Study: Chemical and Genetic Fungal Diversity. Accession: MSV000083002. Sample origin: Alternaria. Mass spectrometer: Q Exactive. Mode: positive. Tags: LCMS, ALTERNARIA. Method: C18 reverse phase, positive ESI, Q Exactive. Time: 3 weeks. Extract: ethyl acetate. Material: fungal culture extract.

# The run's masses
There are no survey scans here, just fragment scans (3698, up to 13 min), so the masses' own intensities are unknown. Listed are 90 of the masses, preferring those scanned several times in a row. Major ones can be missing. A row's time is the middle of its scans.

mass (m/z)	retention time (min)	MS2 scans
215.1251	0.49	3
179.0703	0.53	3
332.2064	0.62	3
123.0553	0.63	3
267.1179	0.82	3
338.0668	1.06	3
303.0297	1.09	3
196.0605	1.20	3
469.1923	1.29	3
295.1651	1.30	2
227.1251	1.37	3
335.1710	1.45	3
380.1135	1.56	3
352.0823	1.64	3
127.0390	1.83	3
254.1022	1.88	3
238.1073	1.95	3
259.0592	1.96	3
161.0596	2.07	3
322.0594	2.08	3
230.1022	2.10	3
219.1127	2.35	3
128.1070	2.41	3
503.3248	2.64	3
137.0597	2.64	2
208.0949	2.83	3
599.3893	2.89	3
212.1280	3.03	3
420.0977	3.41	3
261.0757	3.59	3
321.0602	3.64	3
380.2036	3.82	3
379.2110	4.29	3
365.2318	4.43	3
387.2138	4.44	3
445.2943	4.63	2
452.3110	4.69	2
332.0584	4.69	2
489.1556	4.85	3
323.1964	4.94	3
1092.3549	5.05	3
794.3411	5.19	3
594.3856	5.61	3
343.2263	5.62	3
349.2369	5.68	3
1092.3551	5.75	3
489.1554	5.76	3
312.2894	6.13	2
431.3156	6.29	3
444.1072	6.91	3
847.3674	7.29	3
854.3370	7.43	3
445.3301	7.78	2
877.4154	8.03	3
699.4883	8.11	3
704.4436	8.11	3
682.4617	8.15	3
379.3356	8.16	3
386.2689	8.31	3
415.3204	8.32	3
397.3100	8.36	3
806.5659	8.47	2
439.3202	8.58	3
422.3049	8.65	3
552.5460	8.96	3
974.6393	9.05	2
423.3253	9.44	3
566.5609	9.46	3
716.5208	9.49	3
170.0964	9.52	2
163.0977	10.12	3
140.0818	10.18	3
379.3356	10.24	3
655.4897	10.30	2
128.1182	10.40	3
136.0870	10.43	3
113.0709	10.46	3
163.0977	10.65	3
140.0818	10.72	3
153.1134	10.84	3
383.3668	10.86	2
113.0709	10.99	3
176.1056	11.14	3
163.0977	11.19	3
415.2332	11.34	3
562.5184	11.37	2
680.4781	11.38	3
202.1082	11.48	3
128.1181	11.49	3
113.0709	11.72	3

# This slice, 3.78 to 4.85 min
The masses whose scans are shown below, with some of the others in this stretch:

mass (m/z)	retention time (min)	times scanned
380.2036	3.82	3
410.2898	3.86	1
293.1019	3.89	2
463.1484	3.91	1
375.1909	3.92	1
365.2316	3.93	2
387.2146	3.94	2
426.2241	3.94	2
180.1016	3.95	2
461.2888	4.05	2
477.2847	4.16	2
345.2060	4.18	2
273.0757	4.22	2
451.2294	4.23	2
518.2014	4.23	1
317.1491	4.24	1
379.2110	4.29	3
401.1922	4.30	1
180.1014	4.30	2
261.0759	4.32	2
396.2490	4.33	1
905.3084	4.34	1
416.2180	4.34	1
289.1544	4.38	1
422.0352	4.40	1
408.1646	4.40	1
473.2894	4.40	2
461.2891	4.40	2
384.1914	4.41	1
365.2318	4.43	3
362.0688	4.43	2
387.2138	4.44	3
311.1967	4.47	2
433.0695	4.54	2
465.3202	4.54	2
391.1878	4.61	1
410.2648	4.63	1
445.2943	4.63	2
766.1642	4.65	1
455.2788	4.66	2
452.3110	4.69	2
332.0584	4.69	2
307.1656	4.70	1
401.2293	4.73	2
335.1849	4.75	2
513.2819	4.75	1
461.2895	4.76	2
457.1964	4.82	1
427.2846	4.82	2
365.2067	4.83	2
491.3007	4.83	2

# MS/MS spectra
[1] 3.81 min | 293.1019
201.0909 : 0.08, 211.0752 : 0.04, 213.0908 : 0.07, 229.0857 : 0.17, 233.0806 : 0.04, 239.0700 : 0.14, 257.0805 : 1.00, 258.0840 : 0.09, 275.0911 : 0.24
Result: Neutral losses: H2O (water) to 275.0911, H4O2 (two waters) to 257.0805. C15H16O6, seen as [M+H]+. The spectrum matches Altenuene, COc1cc(O)c2c(c1)C1=CC(O)C(O)CC1(C)OC2=O (MSI level 2).

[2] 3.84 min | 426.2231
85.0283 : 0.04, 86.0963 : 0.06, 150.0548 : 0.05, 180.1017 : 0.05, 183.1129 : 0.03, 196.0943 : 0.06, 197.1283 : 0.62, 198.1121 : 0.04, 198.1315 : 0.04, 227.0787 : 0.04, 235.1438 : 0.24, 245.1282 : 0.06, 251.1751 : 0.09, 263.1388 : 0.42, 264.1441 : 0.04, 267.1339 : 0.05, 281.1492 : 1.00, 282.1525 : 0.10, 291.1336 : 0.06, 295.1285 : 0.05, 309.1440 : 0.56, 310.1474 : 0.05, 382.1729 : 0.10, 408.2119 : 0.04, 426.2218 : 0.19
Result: Best ion formula, uncertain: C20H32N3O7+.

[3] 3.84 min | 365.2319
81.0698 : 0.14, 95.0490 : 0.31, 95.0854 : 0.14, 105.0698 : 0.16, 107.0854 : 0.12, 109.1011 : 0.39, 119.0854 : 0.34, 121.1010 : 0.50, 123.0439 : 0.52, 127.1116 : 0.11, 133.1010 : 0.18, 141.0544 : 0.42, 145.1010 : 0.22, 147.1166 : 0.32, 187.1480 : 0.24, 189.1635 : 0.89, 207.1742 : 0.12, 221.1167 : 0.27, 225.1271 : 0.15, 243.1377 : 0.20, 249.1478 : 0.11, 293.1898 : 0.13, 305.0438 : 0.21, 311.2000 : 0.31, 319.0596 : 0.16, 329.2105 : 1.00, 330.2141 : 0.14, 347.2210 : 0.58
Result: Assigned ions: 347.2210 C21H31O4+, 329.2105 C21H29O3+, 189.1635 C14H21+, 123.0439 C7H7O2+. Ion formula C21H33O5+; adduct and structure open.

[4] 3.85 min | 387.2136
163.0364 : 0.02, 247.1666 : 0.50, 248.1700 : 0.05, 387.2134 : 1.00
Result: C21H32NaO5+; most likely C21H32O5 as [M+Na]+. No structure assigned.
Chance of each structure for C21H32O5 [M+Na]+:
  Talarolutin B, CC1CC(=O)C2=C(O1)OC1(C)CCC3C(C)(C)C(O)CC(O)C3(C)C1C2, p=0.22
  Tricycloalternarene 6a, CC(CCC(O)C(C)(C)O)C1=CCC2(C)OC3=C(CC12)C(=O)CCC3O, p=0.11
  Tricycloalternarene E, CC(CO)CCCC(C)C1=CCC2(C)OC3=C(CC12O)C(=O)C(O)CC3, p=0.11
  Tricycloalternarene 6b, CC(CCC(O)C(C)(C)O)C1=CCC2(C)OC3=C(CC12)C(=O)C(O)CC3, p=0.08
  other, p=0.48

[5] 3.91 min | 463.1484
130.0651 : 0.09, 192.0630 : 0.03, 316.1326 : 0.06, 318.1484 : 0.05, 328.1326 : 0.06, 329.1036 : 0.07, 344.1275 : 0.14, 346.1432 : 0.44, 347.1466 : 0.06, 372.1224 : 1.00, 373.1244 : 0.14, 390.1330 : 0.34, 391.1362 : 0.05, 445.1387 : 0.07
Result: C25H23N2O7+; most likely C25H22N2O7 as [M+H]+. No structure assigned.

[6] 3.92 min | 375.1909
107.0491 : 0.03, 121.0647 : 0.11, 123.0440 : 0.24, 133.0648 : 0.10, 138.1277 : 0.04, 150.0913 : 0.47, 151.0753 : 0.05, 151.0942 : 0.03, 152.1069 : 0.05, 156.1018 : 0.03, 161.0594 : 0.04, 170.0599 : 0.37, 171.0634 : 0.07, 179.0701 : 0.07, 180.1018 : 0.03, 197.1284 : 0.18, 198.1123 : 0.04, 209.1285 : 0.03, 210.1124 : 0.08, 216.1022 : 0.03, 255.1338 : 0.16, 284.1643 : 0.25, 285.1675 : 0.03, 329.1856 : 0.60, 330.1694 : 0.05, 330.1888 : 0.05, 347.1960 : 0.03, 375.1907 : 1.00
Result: C20H27N2O5+; most likely C20H26N2O5 as [M+H]+. No structure assigned.

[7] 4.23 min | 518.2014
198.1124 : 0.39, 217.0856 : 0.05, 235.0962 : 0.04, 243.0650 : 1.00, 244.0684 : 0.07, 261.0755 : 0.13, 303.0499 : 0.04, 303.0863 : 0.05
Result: Precursor ion composition C26H32NO10+; no structure assigned.

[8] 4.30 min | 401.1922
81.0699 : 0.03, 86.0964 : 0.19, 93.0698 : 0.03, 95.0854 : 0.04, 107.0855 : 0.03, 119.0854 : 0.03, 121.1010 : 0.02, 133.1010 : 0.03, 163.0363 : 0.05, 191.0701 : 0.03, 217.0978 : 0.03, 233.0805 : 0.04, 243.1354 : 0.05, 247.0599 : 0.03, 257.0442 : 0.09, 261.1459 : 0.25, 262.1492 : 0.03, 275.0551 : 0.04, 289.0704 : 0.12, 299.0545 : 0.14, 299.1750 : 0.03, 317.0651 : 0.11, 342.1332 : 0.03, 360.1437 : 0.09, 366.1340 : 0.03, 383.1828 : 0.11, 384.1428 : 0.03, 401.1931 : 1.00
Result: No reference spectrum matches. No confident formula. Neutral losses: H2O to 383.1828. Low-mass fragments fit 107.0855 C8H11+, 95.0854 C7H11+, 93.0698 C7H9+, 86.0964 C5H12N+, 81.0699 C6H9+. Possible markers: 86.0964 (leucine or isoleucine immonium).

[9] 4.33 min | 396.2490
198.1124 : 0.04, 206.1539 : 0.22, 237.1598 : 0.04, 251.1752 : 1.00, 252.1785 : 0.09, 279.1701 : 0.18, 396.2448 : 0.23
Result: Best ion formula, uncertain: C20H34N3O5+.

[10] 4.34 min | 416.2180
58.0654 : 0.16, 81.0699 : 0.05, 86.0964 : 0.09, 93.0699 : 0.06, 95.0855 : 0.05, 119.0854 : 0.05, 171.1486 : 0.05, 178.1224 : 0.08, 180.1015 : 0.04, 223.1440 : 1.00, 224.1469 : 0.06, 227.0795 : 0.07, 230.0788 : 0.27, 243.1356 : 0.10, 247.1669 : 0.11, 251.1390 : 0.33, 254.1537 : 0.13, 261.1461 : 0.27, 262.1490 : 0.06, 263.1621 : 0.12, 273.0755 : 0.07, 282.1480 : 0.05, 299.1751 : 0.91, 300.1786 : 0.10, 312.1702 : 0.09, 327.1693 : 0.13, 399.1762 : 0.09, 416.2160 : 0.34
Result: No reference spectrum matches. Tentative formulas, best first: C22H30N3O5+, score 0.42. Low-mass fragments fit 95.0855 C7H11+, 93.0699 C7H9+, 86.0964 C5H12N+, 58.0654 C3H8N+.

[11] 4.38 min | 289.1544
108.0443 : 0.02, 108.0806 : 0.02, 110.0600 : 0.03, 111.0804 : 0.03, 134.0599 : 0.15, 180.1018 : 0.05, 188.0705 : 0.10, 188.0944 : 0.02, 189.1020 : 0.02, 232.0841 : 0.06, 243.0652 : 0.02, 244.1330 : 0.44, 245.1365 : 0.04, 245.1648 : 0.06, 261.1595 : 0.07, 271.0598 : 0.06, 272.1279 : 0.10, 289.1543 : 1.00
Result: Fragment formulas: 272.1279 C16H18NO3+, 244.1330 C15H18NO2+, 134.0599 C8H8NO+. C16H21N2O3+; most likely C16H20N2O3 as [M+H]+. No structure assigned.

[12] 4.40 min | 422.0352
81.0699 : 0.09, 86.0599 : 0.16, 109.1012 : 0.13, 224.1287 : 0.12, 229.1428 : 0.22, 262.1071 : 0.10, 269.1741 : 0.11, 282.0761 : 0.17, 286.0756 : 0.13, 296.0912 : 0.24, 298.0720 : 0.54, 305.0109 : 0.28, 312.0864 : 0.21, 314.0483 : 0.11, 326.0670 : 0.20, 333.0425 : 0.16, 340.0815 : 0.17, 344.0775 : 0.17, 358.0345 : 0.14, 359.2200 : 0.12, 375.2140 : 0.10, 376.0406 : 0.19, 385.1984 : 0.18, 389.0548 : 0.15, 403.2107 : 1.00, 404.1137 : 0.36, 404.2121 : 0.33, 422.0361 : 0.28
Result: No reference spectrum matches. No confident formula. Low-mass fragments fit 109.1012 C8H13+, 86.0599 C4H8NO+, 81.0699 C6H9+.

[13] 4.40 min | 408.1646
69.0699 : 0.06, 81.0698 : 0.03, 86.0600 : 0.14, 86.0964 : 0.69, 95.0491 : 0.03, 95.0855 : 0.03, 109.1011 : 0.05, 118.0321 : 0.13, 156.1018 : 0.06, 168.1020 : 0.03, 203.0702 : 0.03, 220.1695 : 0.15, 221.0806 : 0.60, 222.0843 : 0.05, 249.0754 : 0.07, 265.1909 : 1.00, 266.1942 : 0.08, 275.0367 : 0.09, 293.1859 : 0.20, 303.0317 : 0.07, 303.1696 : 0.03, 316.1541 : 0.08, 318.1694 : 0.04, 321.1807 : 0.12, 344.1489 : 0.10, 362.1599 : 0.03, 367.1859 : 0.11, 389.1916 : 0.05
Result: Assigned product ions: 344.1489 C19H22NO5+, 316.1541 C18H22NO4+, 221.0806 C12H13O4+, 220.1695 C14H22NO+, 86.0964 C5H12N+, 86.0600 C4H8NO+. Best ion formula, uncertain: C20H26NO8+.

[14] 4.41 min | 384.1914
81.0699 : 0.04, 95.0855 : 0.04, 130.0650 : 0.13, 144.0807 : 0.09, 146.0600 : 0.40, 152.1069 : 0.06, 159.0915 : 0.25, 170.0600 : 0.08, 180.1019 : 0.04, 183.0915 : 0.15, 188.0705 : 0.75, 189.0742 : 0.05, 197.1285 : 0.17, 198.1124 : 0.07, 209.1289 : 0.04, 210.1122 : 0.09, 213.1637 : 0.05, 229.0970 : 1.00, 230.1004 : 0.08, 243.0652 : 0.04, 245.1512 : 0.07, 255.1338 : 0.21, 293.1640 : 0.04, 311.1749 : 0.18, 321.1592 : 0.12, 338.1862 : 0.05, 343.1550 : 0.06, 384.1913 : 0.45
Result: C21H26N3O4+; most likely C21H25N3O4 as [M+H]+. No structure assigned.

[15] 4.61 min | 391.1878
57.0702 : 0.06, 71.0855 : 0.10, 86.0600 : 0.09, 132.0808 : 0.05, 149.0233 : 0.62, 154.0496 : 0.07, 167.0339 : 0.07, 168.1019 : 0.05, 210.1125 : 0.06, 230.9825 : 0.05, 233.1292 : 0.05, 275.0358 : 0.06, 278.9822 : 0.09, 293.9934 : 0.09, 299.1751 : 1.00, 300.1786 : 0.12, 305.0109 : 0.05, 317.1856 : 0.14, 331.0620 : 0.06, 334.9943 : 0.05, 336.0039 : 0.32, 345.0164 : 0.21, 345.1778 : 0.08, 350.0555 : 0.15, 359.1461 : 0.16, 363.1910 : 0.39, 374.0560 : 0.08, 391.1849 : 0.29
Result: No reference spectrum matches. No confident formula. Low-mass fragments fit 168.1019 C9H14NO2+, 154.0496 C7H8NO3+, 86.0600 C4H8NO+, 71.0855 C5H11+, 57.0702 C4H9+.

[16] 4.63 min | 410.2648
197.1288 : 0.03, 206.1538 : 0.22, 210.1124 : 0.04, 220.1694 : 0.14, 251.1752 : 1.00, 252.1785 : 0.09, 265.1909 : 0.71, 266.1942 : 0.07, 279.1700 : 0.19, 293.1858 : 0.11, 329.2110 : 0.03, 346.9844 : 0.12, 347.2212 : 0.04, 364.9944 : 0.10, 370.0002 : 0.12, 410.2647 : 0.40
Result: Assigned ions: 293.1858 C16H25N2O3+, 279.1700 C15H23N2O3+, 265.1909 C15H25N2O2+, 251.1752 C14H23N2O2+, 220.1694 C14H22NO+, 206.1538 C13H20NO+. C21H36N3O5+ fits the precursor's mass; [M+H]+ of C21H35N3O5. Structure not assigned.

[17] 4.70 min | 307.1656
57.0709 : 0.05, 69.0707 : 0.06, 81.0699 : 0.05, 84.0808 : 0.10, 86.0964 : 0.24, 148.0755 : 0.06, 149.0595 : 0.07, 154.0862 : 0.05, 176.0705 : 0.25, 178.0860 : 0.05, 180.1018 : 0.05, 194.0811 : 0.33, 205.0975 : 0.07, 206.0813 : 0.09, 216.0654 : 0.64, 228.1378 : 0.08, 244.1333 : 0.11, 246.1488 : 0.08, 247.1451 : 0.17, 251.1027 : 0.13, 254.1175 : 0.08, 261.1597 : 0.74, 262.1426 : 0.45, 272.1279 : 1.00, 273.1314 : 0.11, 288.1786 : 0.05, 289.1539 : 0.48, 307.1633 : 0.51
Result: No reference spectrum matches. Tentative formulas, best first: C16H23N2O4+, score 0.71. If right, neutral C16H22N2O4, [M+H]+. Assuming C16H23N2O4+: assigned product ions: 289.1539 C16H21N2O3+, 272.1279 C16H18NO3+, 262.1426 C15H20NO3+, 261.1597 C15H21N2O2+. Neutral losses: H2O + NH3 to 272.1279, CH2O2 to 261.1597, C4H8 to 251.1027, C2H4O2 to 247.1451.

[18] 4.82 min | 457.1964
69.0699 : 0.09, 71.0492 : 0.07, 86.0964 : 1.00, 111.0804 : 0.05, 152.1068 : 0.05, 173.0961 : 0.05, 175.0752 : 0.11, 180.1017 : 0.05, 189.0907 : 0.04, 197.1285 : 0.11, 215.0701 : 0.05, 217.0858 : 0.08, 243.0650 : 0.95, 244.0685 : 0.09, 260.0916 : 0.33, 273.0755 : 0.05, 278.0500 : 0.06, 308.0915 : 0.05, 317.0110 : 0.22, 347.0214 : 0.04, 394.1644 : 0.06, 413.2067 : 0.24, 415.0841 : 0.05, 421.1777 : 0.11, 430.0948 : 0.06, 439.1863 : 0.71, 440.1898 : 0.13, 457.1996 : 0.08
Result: Fragments: 439.1863 C24H27N2O6+, 413.2067 C23H29N2O5+, 260.0916 C14H14NO4+, 243.0650 C14H11O4+, 175.0752 C11H11O2+, 86.0964 C5H12N+. Best ion formula, uncertain: C24H29N2O7+.

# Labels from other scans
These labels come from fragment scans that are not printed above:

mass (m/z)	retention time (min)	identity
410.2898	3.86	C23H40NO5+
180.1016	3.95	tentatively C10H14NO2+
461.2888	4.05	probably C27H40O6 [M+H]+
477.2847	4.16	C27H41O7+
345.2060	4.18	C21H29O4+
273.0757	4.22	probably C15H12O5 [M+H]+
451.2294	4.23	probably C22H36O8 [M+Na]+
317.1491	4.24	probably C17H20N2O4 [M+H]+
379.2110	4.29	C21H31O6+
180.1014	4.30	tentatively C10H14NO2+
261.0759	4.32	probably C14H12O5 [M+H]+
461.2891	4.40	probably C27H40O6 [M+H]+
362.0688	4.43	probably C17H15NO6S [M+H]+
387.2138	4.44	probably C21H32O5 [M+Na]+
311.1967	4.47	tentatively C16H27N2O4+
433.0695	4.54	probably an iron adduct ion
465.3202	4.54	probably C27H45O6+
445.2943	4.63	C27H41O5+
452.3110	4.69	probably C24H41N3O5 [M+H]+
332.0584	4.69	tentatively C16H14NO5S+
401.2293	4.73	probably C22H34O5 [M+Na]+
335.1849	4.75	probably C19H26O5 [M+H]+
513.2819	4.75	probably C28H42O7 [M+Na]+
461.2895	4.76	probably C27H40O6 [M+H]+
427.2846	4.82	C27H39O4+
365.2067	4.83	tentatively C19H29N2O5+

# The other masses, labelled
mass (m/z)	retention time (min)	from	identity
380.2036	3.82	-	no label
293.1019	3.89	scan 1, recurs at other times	putatively Altenuene, C15H16O6 [M+H]+ (perhaps background, or a peak's tail)
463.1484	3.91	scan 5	probably C25H22N2O7 [M+H]+
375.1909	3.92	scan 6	probably C20H26N2O5 [M+H]+
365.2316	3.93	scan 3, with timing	probably [M+H]+ of the molecule that gives 387.2146 (C21H32O5)
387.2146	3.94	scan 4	probably C21H32O5 [M+Na]+
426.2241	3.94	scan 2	tentatively C20H32N3O7+
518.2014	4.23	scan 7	C26H32NO10+
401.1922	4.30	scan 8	no label
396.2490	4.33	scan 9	tentatively C20H34N3O5+
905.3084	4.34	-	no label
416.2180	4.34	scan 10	no label
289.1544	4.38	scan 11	probably C16H20N2O3 [M+H]+
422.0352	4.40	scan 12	no label
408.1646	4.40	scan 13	tentatively C20H26NO8+
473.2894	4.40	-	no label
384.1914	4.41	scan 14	probably C21H25N3O4 [M+H]+
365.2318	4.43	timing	probably [M+H]+ of the molecule that gives 387.2138 (C21H32O5)
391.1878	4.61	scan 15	no label
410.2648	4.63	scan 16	probably C21H35N3O5 [M+H]+
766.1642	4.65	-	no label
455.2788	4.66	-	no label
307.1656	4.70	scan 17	no label
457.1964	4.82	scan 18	tentatively C24H29N2O7+
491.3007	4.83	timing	probably [M+H]+ of the molecule that gives 513.2819 (C28H42O7)

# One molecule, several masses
- At 3.94 min, 2 masses probably come from one molecule, C21H32O5: 387.2146 [M+Na]+ and 365.2316 [M+H]+.
- At 4.44 min, 2 masses probably come from one molecule, C21H32O5: 387.2138 [M+Na]+ and 365.2318 [M+H]+.
- At 4.75 min, 2 masses probably come from one molecule, C28H42O7: 513.2819 [M+Na]+ and 491.3007 [M+H]+.